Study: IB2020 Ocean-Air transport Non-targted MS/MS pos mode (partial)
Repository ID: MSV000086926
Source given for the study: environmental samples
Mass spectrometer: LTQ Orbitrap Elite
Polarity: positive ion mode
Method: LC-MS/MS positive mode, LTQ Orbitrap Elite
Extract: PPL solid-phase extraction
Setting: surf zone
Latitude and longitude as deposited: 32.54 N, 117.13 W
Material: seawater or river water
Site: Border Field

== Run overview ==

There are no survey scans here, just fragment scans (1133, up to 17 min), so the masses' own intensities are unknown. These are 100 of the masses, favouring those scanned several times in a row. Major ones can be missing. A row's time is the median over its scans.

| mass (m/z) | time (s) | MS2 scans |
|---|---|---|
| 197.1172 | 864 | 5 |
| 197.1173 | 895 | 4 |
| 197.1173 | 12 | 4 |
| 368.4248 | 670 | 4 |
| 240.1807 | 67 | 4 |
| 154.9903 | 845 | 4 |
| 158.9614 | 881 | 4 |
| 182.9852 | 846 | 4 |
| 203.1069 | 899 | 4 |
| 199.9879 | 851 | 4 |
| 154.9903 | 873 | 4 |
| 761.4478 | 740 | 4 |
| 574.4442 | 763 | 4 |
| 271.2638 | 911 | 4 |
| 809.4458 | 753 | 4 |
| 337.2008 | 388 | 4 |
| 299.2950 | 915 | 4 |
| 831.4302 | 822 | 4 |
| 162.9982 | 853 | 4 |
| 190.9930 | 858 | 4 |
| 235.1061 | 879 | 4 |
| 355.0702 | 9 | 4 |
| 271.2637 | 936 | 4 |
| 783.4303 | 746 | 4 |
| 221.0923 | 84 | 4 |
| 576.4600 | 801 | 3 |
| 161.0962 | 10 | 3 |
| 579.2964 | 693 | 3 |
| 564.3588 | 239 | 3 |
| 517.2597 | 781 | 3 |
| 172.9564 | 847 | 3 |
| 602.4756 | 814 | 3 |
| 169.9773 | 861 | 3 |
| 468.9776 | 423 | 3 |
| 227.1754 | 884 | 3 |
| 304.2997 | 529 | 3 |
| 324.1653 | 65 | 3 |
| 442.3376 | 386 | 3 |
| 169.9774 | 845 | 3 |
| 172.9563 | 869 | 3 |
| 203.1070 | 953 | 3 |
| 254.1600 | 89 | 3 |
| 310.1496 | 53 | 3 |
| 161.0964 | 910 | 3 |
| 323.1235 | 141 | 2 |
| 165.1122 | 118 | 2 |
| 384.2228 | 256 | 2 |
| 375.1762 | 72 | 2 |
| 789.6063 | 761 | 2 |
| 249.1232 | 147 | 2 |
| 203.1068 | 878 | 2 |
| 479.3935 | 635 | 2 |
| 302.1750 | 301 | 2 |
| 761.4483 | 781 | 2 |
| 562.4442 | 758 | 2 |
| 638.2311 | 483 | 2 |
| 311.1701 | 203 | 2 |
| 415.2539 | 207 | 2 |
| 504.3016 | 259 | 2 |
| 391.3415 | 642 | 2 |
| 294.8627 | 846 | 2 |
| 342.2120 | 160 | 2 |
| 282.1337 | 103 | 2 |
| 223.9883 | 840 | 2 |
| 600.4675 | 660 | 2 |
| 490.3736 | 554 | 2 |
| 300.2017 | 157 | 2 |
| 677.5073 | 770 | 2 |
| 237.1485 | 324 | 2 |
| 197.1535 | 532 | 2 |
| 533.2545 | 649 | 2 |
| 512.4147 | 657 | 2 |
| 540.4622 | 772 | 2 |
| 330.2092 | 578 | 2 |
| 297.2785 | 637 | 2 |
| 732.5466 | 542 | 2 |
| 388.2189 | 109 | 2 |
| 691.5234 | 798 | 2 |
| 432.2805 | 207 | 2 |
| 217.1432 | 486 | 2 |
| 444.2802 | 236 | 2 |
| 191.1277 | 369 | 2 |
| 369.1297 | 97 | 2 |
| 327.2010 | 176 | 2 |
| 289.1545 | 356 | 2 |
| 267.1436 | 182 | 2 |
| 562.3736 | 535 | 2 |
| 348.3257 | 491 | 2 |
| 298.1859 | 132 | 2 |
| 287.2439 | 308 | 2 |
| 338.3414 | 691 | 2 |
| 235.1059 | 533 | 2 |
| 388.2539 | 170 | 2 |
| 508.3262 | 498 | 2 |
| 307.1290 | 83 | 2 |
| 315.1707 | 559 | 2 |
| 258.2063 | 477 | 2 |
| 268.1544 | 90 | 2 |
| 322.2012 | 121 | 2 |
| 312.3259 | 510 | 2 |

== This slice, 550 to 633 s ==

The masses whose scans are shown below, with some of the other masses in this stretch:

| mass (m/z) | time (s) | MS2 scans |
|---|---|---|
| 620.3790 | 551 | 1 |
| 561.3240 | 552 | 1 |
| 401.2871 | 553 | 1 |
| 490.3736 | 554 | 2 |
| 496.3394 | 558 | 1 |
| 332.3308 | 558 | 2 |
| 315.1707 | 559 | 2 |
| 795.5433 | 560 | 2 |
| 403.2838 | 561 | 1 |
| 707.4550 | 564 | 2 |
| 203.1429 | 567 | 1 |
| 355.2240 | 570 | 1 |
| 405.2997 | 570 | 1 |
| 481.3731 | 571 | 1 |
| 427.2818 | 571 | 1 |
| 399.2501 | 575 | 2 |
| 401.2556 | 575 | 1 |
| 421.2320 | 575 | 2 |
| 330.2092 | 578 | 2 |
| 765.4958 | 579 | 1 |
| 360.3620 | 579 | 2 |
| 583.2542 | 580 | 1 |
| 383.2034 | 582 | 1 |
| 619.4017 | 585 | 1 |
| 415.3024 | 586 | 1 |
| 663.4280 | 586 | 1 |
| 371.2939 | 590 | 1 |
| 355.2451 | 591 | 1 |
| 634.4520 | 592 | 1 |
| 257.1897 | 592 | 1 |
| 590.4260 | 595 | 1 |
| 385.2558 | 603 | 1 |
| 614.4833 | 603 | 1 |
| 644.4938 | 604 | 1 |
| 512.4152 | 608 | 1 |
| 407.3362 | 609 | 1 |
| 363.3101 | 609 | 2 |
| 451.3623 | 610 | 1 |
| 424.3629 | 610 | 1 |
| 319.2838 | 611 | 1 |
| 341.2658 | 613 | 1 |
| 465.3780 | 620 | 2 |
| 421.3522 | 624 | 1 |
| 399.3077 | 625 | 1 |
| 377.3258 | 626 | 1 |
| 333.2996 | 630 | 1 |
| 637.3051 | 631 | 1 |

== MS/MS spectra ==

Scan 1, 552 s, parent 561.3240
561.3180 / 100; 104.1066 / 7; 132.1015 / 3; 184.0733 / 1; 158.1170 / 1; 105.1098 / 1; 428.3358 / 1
Fragments with one fitting formula: 158.1170 C8H16NO2+, 132.1015 C6H14NO2+, 104.1066 C5H14NO+. No confident formula. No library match.

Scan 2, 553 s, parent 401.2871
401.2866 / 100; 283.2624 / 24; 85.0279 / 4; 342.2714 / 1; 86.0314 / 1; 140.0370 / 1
Tentatively 2-[2-[2-[2-(2-decoxyethoxy)ethoxy]ethoxy]ethoxy]ethanol, CCCCCCCCCCOCCOCCOCCOCCOCCO or a related isomer (C20H42O6, [M+Na]+). Estimated probability 0.54. Likely class: Organooxygen compounds. Another ion of the same compound would help confirm this.
Assigned peaks: 401.2866 precursor | 283.2624 C18H35O2+ | 85.0279 C4H5O2+

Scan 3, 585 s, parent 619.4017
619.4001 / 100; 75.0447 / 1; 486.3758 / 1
C30H60NaO11+; most likely C30H60O11 as [M+Na]+. No structure assigned. Another ion of the same compound would help confirm this. Estimated probability 0.91.
Assigned peaks: 619.4001 precursor | 75.0447 C3H7O2+

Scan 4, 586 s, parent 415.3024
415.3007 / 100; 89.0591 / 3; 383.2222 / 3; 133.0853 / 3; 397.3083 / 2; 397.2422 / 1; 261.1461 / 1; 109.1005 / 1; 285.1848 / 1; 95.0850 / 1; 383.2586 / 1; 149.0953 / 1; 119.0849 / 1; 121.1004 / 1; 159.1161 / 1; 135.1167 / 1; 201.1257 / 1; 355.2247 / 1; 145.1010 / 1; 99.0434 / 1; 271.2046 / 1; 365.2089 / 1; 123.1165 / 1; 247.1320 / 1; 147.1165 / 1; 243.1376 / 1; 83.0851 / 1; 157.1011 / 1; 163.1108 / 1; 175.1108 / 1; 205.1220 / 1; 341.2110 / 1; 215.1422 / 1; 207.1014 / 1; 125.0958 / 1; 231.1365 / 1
C21H44NaO6+; most likely C21H44O6 as [M+Na]+. No structure assigned. Estimated probability 0.87. Likely class: Organooxygen compounds. Another ion of the same compound would help confirm this.
Assigned peaks: 415.3007 precursor | 175.1108 C12H15O+ | 163.1108 C11H15O+ | 159.1161 C12H15+ | 157.1011 C12H13+ | 149.0953 C10H13O+ | 147.1165 C11H15+ | 145.1010 C11H13+ | 135.1167 C10H15+ | 125.0958 C8H13O+ | 123.1165 C9H15+ | 121.1004 C9H13+ | 119.0849 C9H11+ | 109.1005 C8H13+ | 99.0434 C5H7O2+ | 95.0850 C7H11+ | 83.0851 C6H11+

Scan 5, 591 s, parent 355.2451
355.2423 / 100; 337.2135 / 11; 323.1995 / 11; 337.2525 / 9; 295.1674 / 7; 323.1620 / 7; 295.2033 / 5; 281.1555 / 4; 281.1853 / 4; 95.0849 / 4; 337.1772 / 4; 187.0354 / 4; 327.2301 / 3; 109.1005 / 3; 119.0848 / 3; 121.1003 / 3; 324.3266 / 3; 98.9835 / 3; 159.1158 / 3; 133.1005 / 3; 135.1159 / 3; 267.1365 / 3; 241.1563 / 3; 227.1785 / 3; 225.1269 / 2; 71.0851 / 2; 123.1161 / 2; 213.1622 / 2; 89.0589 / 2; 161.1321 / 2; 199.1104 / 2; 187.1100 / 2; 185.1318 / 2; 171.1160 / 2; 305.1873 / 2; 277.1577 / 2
Fragments with one fitting formula: 171.1160 C13H15+, 161.1321 C12H17+, 159.1158 C12H15+, 135.1159 C10H15+, 133.1005 C10H13+, 123.1161 C9H15+, 121.1003 C9H13+, 119.0848 C9H11+, 109.1005 C8H13+, 95.0849 C7H11+, 71.0851 C5H11+. No confident formula. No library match.

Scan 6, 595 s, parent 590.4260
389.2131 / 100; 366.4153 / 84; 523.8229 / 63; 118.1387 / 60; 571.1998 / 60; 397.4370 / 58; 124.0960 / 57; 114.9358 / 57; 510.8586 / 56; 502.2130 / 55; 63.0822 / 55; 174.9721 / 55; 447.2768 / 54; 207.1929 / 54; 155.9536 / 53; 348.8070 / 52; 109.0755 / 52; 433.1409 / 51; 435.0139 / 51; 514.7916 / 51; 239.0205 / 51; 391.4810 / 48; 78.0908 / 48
The ion is C31H60NO9+. A better scan would help confirm this.

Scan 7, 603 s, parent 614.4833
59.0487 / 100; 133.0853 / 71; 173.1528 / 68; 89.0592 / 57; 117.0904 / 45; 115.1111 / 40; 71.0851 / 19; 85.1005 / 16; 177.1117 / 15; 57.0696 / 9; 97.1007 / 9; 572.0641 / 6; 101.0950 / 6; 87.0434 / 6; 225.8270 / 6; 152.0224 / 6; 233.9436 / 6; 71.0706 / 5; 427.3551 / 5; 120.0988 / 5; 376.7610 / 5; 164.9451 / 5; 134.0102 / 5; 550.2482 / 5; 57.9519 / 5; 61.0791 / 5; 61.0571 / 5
Tentatively CCCCCCCCCCCCCOCCOCCOCCOCCOCCOCCOCCOCCOCCO or a related isomer (C31H64O10, [M+NH4]+). Estimated probability 0.52. Likely class: Organooxygen compounds.
Ranked candidates for C31H64O10 [M+NH4]+: CCCCCCCCCCCCCOCCOCCOCCOCCOCCOCCOCCOCCOCCO 0.09 | CCCCCCCCCCOCC(C)OCC(C)OCC(C)OCCOCCOCCOCCOCCOCCO 0.07 | CCCCCCCOCC(C)OCC(C)OCC(C)OCC(C)OCC(C)OCC(C)OCCOCCOCCO (in silico) 0.05 | not listed 0.79
Assigned peaks: 177.1117 C8H17O4+ | 173.1528 C10H21O2+ | 133.0853 C6H13O3+ | 117.0904 C6H13O2+ | 115.1111 C7H15O+ | 101.0950 C6H13O+ | 97.1007 C7H13+ | 89.0592 C4H9O2+ | 87.0434 C4H7O2+ | 85.1005 C6H13+ | 71.0851 C5H11+ | 59.0487 C3H7O+ | 57.0696 C4H9+

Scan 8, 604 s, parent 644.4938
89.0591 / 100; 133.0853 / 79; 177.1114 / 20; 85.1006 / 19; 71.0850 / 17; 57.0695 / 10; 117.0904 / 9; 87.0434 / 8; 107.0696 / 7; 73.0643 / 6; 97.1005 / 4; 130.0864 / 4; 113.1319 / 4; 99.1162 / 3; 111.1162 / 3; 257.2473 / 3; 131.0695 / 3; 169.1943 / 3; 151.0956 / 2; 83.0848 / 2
Tentatively CCCCCCCCCCCCOCCOCCOCCOCCOCCOCCOCCOCCOCCOCCO or a related isomer (C32H66O11, [M+NH4]+). Estimated probability 0.53. Likely class: Organooxygen compounds.
Assigned peaks: 177.1114 C8H17O4+ | 133.0853 C6H13O3+ | 117.0904 C6H13O2+ | 107.0696 C4H11O3+ | 97.1005 C7H13+ | 89.0591 C4H9O2+ | 87.0434 C4H7O2+ | 85.1006 C6H13+ | 73.0643 C4H9O+ | 71.0850 C5H11+ | 57.0695 C4H9+

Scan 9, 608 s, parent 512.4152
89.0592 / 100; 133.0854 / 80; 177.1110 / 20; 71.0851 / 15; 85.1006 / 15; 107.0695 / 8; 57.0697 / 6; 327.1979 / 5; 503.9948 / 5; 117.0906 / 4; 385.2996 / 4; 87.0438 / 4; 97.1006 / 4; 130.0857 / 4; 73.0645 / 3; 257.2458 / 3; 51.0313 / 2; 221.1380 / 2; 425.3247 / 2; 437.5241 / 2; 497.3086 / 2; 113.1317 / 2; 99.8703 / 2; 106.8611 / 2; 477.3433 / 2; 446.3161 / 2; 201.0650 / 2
Tentatively Dodecylheptaglycol, CCCCCCCCCCCCOCCOCCOCCOCCOCCOCCOCCO or a related isomer (C26H54O8, [M+NH4]+). Estimated probability 0.67. Likely class: Organooxygen compounds.
Assigned peaks: 177.1110 C8H17O4+ | 133.0854 C6H13O3+ | 117.0906 C6H13O2+ | 107.0695 C4H11O3+ | 89.0592 C4H9O2+ | 87.0438 C4H7O2+ | 85.1006 C6H13+ | 71.0851 C5H11+ | 57.0697 C4H9+

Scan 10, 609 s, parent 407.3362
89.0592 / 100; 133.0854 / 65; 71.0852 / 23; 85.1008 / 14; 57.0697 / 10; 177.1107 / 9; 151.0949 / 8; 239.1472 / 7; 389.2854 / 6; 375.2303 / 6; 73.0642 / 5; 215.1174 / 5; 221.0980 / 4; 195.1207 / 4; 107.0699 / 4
Level 2: Laureth-5 | C22H46O6 | [M+H]+ | CCCCCCCCCCCCOCCOCCOCCOCCOCCO Chain, branch and double-bond positions are not determined. Class: Organic oxygen compounds > Organooxygen compounds.
Assigned peaks: 239.1472 C10H23O6+ | 85.1008 C6H13+ | 73.0642 C4H9O+ | 71.0852 C5H11+ | 57.0697 C4H9+

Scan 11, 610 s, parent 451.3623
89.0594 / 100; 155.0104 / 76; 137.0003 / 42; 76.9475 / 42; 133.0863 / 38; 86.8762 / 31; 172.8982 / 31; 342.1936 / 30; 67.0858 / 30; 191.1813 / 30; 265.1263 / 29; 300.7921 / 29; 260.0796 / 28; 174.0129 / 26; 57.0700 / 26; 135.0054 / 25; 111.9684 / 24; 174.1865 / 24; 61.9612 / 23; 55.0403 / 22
Best ion formula, uncertain: C24H51O7+.

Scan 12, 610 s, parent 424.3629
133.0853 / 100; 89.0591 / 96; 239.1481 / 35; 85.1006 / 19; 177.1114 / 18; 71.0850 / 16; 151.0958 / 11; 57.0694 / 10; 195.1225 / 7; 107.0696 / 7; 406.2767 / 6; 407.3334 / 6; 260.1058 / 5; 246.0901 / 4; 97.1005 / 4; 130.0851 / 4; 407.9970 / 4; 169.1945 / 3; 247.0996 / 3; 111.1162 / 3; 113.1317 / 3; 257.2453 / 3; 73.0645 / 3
Elutes with scan 10, and together they fit one molecule, C22H46O6, as [M+H]+ there and [M+NH4]+ here. Likely Laureth-5, CCCCCCCCCCCCOCCOCCOCCOCCOCCO or a close isomer (C22H46O6, [M+NH4]+). Estimated probability 0.74. Likely class: Organooxygen compounds.
Ranked candidates for C22H46O6 [M+NH4]+: Laureth-5, CCCCCCCCCCCCOCCOCCOCCOCCOCCO 0.23 | CCCCCCCCCCC(C)OCCOCCOCCOCCOCCO 0.17 | CCCCCCCCCC(CC)OCCOCCOCCOCCOCCO 0.09 | CCCCCCCC(CCCC)OCCOCCOCCOCCOCCO 0.04 | not listed 0.47
Assigned peaks: 239.1481 C10H23O6+ | 195.1225 C8H19O5+ | 151.0958 C6H15O4+ | 107.0696 C4H11O3+ | 97.1005 C7H13+ | 85.1006 C6H13+ | 71.0850 C5H11+ | 57.0694 C4H9+

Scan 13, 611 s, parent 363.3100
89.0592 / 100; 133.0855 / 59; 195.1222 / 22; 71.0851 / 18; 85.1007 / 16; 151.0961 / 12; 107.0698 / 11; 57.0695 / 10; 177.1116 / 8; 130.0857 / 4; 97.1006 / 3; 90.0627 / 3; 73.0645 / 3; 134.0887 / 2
Tentatively 3,6,9,12-Tetraoxatetracosan-1-ol, CCCCCCCCCCCCOCCOCCOCCOCCO or a related isomer (C20H42O5, [M+H]+). Estimated probability 0.56. Likely class: Organooxygen compounds.
Assigned peaks: 195.1222 C8H19O5+ | 151.0961 C6H15O4+ | 107.0698 C4H11O3+ | 85.1007 C6H13+ | 71.0851 C5H11+ | 57.0695 C4H9+

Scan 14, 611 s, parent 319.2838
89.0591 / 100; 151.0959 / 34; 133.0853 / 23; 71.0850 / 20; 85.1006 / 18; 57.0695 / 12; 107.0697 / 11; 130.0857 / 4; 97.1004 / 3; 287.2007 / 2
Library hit: Triethylene Glycol Monododecyl Ether; C18H38O4; [M+H]+; CCCCCCCCCCCCOCCOCCOCCO. Chain, branch and double-bond positions are not determined.
Assigned peaks: 151.0959 C6H15O4+ | 107.0697 C4H11O3+ | 97.1004 C7H13+ | 85.1006 C6H13+ | 71.0850 C5H11+ | 57.0695 C4H9+

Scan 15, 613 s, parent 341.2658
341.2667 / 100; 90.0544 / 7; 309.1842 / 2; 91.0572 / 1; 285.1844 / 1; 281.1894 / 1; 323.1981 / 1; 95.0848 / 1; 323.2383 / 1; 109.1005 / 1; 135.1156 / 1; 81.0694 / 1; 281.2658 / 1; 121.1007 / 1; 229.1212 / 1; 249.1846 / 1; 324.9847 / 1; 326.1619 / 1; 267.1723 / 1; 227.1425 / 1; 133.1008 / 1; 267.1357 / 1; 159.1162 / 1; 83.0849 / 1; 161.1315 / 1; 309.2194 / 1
Elutes with scan 14, and together they fit one molecule, C18H38O4, as [M+H]+ there and [M+Na]+ here. The ion is then C18H38NaO4+.

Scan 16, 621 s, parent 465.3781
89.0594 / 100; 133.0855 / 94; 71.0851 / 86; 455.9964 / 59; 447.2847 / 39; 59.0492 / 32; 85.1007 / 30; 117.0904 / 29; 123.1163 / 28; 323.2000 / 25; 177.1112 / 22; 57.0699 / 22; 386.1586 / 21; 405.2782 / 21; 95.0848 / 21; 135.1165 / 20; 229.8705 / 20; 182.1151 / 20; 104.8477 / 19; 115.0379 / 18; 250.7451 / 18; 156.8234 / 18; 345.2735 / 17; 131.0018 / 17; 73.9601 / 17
C25H53O7+; most likely C25H52O7 as [M+H]+. No structure assigned. Estimated probability 0.75.
Ranked candidates for C25H52O7 [M+H]+: CCCCCCCCCCCCCOCCOCCOCCOCCOCCOCCO 0.38 | not listed 0.62
Assigned peaks: 135.1165 C10H15+ | 123.1163 C9H15+ | 117.0904 C6H13O2+ | 115.0379 C5H7O3+ | 95.0848 C7H11+ | 85.1007 C6H13+ | 71.0851 C5H11+ | 59.0492 C3H7O+ | 57.0699 C4H9+

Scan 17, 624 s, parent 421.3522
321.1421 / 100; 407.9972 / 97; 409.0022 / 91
The ion is C23H49O6+. A better scan would help confirm this.

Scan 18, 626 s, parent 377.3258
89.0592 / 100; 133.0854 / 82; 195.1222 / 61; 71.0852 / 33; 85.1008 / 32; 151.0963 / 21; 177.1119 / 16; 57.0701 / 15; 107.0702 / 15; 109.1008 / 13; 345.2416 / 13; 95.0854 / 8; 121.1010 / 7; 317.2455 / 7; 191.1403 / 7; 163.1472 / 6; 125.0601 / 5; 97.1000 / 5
Tentatively 2-[2-[2-(2-tridecoxyethoxy)ethoxy]ethoxy]ethanol, CCCCCCCCCCCCCOCCOCCOCCOCCO or a related isomer (C21H44O5, [M+H]+). Estimated probability 0.57. Likely class: Organooxygen compounds.
Assigned peaks: 195.1222 C8H19O5+ | 163.1472 C12H19+ | 151.0963 C6H15O4+ | 125.0601 C7H9O2+ | 121.1010 C9H13+ | 109.1008 C8H13+ | 107.0702 C4H11O3+ | 97.1000 C7H13+ | 95.0854 C7H11+ | 85.1008 C6H13+ | 71.0852 C5H11+ | 57.0701 C4H9+

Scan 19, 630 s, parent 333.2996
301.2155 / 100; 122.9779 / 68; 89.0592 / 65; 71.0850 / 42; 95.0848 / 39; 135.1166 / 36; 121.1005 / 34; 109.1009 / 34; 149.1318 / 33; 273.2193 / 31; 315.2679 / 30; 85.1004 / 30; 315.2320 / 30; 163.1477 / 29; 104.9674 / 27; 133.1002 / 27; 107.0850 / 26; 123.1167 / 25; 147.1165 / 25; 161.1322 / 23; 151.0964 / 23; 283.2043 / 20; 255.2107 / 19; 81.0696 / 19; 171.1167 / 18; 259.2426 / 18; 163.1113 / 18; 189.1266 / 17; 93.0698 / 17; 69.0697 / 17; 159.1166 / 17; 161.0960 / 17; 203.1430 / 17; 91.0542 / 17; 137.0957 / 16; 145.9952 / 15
C19H41O4+; most likely C19H40O4 as [M+H]+. No structure assigned. A better scan would help confirm this. Estimated probability 0.88.
Ranked candidates for C19H40O4 [M+H]+: 2-[2-(2-tridecoxyethoxy)ethoxy]ethanol, CCCCCCCCCCCCCOCCOCCOCCO 0.21 | not listed 0.79
Assigned peaks: 163.1477 C12H19+ | 161.1322 C12H17+ | 151.0964 C6H15O4+ | 149.1318 C11H17+ | 147.1165 C11H15+ | 137.0957 C9H13O+ | 135.1166 C10H15+ | 133.1002 C10H13+ | 123.1167 C9H15+ | 121.1005 C9H13+ | 109.1009 C8H13+ | 107.0850 C8H11+ | 95.0848 C7H11+ | 93.0698 C7H9+ | 91.0542 C7H7+ | 85.1004 C6H13+ | 81.0696 C6H9+ | 71.0850 C5H11+ | 69.0697 C5H9+

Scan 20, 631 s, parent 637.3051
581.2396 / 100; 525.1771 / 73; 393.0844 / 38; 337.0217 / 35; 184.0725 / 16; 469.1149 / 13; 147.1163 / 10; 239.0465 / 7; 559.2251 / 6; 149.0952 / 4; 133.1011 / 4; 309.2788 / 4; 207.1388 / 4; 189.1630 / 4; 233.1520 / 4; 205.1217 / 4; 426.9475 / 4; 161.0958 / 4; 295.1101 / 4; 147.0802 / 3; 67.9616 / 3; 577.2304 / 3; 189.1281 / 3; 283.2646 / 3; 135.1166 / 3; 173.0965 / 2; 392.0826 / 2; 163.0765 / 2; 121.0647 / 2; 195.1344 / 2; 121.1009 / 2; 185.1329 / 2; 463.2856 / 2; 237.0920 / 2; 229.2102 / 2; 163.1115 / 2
[M+H]+ of C33H50O8P2; best candidate, uncertain: CC(C)(C)c1ccc(OP2(=O)OCC3(CO2)COP(=O)(Oc2ccc(C(C)(C)C)cc2C(C)(C)C)OC3)c(C(C)(C)C)c1. Estimated probability 0.62.
Ranked candidates for C33H50O8P2 [M+H]+: CC(C)(C)c1ccc(OP2(=O)OCC3(CO2)COP(=O)(Oc2ccc(C(C)(C)C)cc2C(C)(C)C)OC3)c(C(C)(C)C)c1 0.62 | not listed 0.38
Assigned peaks: 581.2396 C29H43O8P2+ (C4H8 lost) | 525.1771 C25H35O8P2+ | 469.1149 C21H27O8P2+ | 393.0844 C15H23O8P2+ | 337.0217 C11H15O8P2+ | 239.0465 C11H12O4P+ | 149.0952 C10H13O+ | 147.1163 C11H15+

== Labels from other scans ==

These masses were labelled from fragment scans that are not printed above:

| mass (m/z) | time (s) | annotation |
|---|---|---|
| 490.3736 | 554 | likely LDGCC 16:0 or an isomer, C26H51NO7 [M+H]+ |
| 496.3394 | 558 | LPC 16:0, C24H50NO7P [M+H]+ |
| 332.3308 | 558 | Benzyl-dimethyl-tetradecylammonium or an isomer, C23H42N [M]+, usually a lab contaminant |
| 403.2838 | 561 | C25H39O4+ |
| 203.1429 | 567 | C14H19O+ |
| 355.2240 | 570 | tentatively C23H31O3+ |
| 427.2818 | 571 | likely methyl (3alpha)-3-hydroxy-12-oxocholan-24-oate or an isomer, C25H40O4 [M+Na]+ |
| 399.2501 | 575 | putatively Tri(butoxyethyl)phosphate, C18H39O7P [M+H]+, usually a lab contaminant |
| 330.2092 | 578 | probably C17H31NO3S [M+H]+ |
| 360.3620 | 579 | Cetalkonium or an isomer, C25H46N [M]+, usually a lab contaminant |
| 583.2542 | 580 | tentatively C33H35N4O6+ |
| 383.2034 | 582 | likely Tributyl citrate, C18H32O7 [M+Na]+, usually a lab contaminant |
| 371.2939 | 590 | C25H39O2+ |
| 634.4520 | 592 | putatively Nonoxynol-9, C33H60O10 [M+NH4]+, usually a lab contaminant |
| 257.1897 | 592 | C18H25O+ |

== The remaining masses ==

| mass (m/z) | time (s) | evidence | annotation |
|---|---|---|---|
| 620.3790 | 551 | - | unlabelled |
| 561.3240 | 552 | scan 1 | unlabelled |
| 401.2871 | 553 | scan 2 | tentatively 2-[2-[2-[2-(2-decoxyethoxy)ethoxy]ethoxy]ethoxy]ethanol or an isomer, C20H42O6 [M+Na]+, usually a lab contaminant |
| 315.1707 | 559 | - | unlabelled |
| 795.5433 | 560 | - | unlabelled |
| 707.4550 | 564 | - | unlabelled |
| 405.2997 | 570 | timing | probably [M+H]+ of the molecule that gives 427.2818 (C25H40O4) |
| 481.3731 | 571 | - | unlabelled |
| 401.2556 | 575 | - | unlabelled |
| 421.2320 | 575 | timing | probably [M+Na]+ of the molecule that gives 399.2501 (putatively Tri(butoxyethyl)phosphate), usually a lab contaminant |
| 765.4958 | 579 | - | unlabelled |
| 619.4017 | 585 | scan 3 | probably C30H60O11 [M+Na]+ |
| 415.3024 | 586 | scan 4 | probably C21H44O6 [M+Na]+ |
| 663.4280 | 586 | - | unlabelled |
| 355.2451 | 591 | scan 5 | unlabelled |
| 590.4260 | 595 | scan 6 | probably C31H60NO9+ |
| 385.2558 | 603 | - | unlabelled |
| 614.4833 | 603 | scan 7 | tentatively CCCCCCCCCCCCCOCCOCCOCCOCCOCCOCCOCCOCCOCCO or an isomer, C31H64O10 [M+NH4]+, usually a lab contaminant |
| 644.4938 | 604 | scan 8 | tentatively CCCCCCCCCCCCOCCOCCOCCOCCOCCOCCOCCOCCOCCOCCO or an isomer, C32H66O11 [M+NH4]+, usually a lab contaminant |
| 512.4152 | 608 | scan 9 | tentatively Dodecylheptaglycol or an isomer, C26H54O8 [M+NH4]+, usually a lab contaminant |
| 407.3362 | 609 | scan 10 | putatively Laureth-5 or an isomer, C22H46O6 [M+H]+, usually a lab contaminant |
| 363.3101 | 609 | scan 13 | tentatively 3,6,9,12-Tetraoxatetracosan-1-ol or an isomer, C20H42O5 [M+H]+, usually a lab contaminant |
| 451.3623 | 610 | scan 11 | tentatively C24H51O7+ |
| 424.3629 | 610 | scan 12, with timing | probably [M+NH4]+ of the molecule that gives 407.3362 (putatively Laureth-5 or an isomer), usually a lab contaminant |
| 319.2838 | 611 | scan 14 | putatively Triethylene Glycol Monododecyl Ether or an isomer, C18H38O4 [M+H]+, usually a lab contaminant |
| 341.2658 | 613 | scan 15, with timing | probably [M+Na]+ of the molecule that gives 319.2838 (putatively Triethylene Glycol Monododecyl Ether or an isomer), usually a lab contaminant |
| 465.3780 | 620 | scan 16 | probably C25H52O7 [M+H]+ |
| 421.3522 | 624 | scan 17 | probably C23H49O6+ |
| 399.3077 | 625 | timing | probably [M+Na]+ of the molecule that gives 377.3258 (C21H44O5), usually a lab contaminant |
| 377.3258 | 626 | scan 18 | tentatively 2-[2-[2-(2-tridecoxyethoxy)ethoxy]ethoxy]ethanol or an isomer, C21H44O5 [M+H]+, usually a lab contaminant |
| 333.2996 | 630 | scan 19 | probably C19H40O4 [M+H]+ |
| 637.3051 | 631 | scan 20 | tentatively CC(C)(C)c1ccc(OP2(=O)OCC3(CO2)COP(=O)(Oc2ccc(C(C)(C)C)cc2C(C)(C)C)OC3)c(C(C)(C)C)c1, C33H50O8P2 [M+H]+, usually a lab contaminant |

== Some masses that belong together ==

- At 571 s, 2 masses probably come from one molecule, likely methyl (3alpha)-3-hydroxy-12-oxocholan-24-oate or an isomer (C25H40O4): 427.2818 [M+Na]+ and 405.2997 [M+H]+.
- At 575 s, 2 masses probably come from one molecule, putatively Tri(butoxyethyl)phosphate (C18H39O7P), usually a lab contaminant: 399.2501 [M+H]+ and 421.2320 [M+Na]+.
- At 609 s, 2 masses probably come from one molecule, putatively Laureth-5 or an isomer (C22H46O6), usually a lab contaminant: 407.3362 [M+H]+ and 424.3629 [M+NH4]+.
- At 611 s, 2 masses probably come from one molecule, putatively Triethylene Glycol Monododecyl Ether or an isomer (C18H38O4), usually a lab contaminant: 319.2838 [M+H]+ and 341.2658 [M+Na]+.
- At 626 s, 2 masses probably come from one molecule, tentatively 2-[2-[2-(2-tridecoxyethoxy)ethoxy]ethoxy]ethanol or an isomer (C21H44O5), usually a lab contaminant: 377.3258 [M+H]+ and 399.3077 [M+Na]+.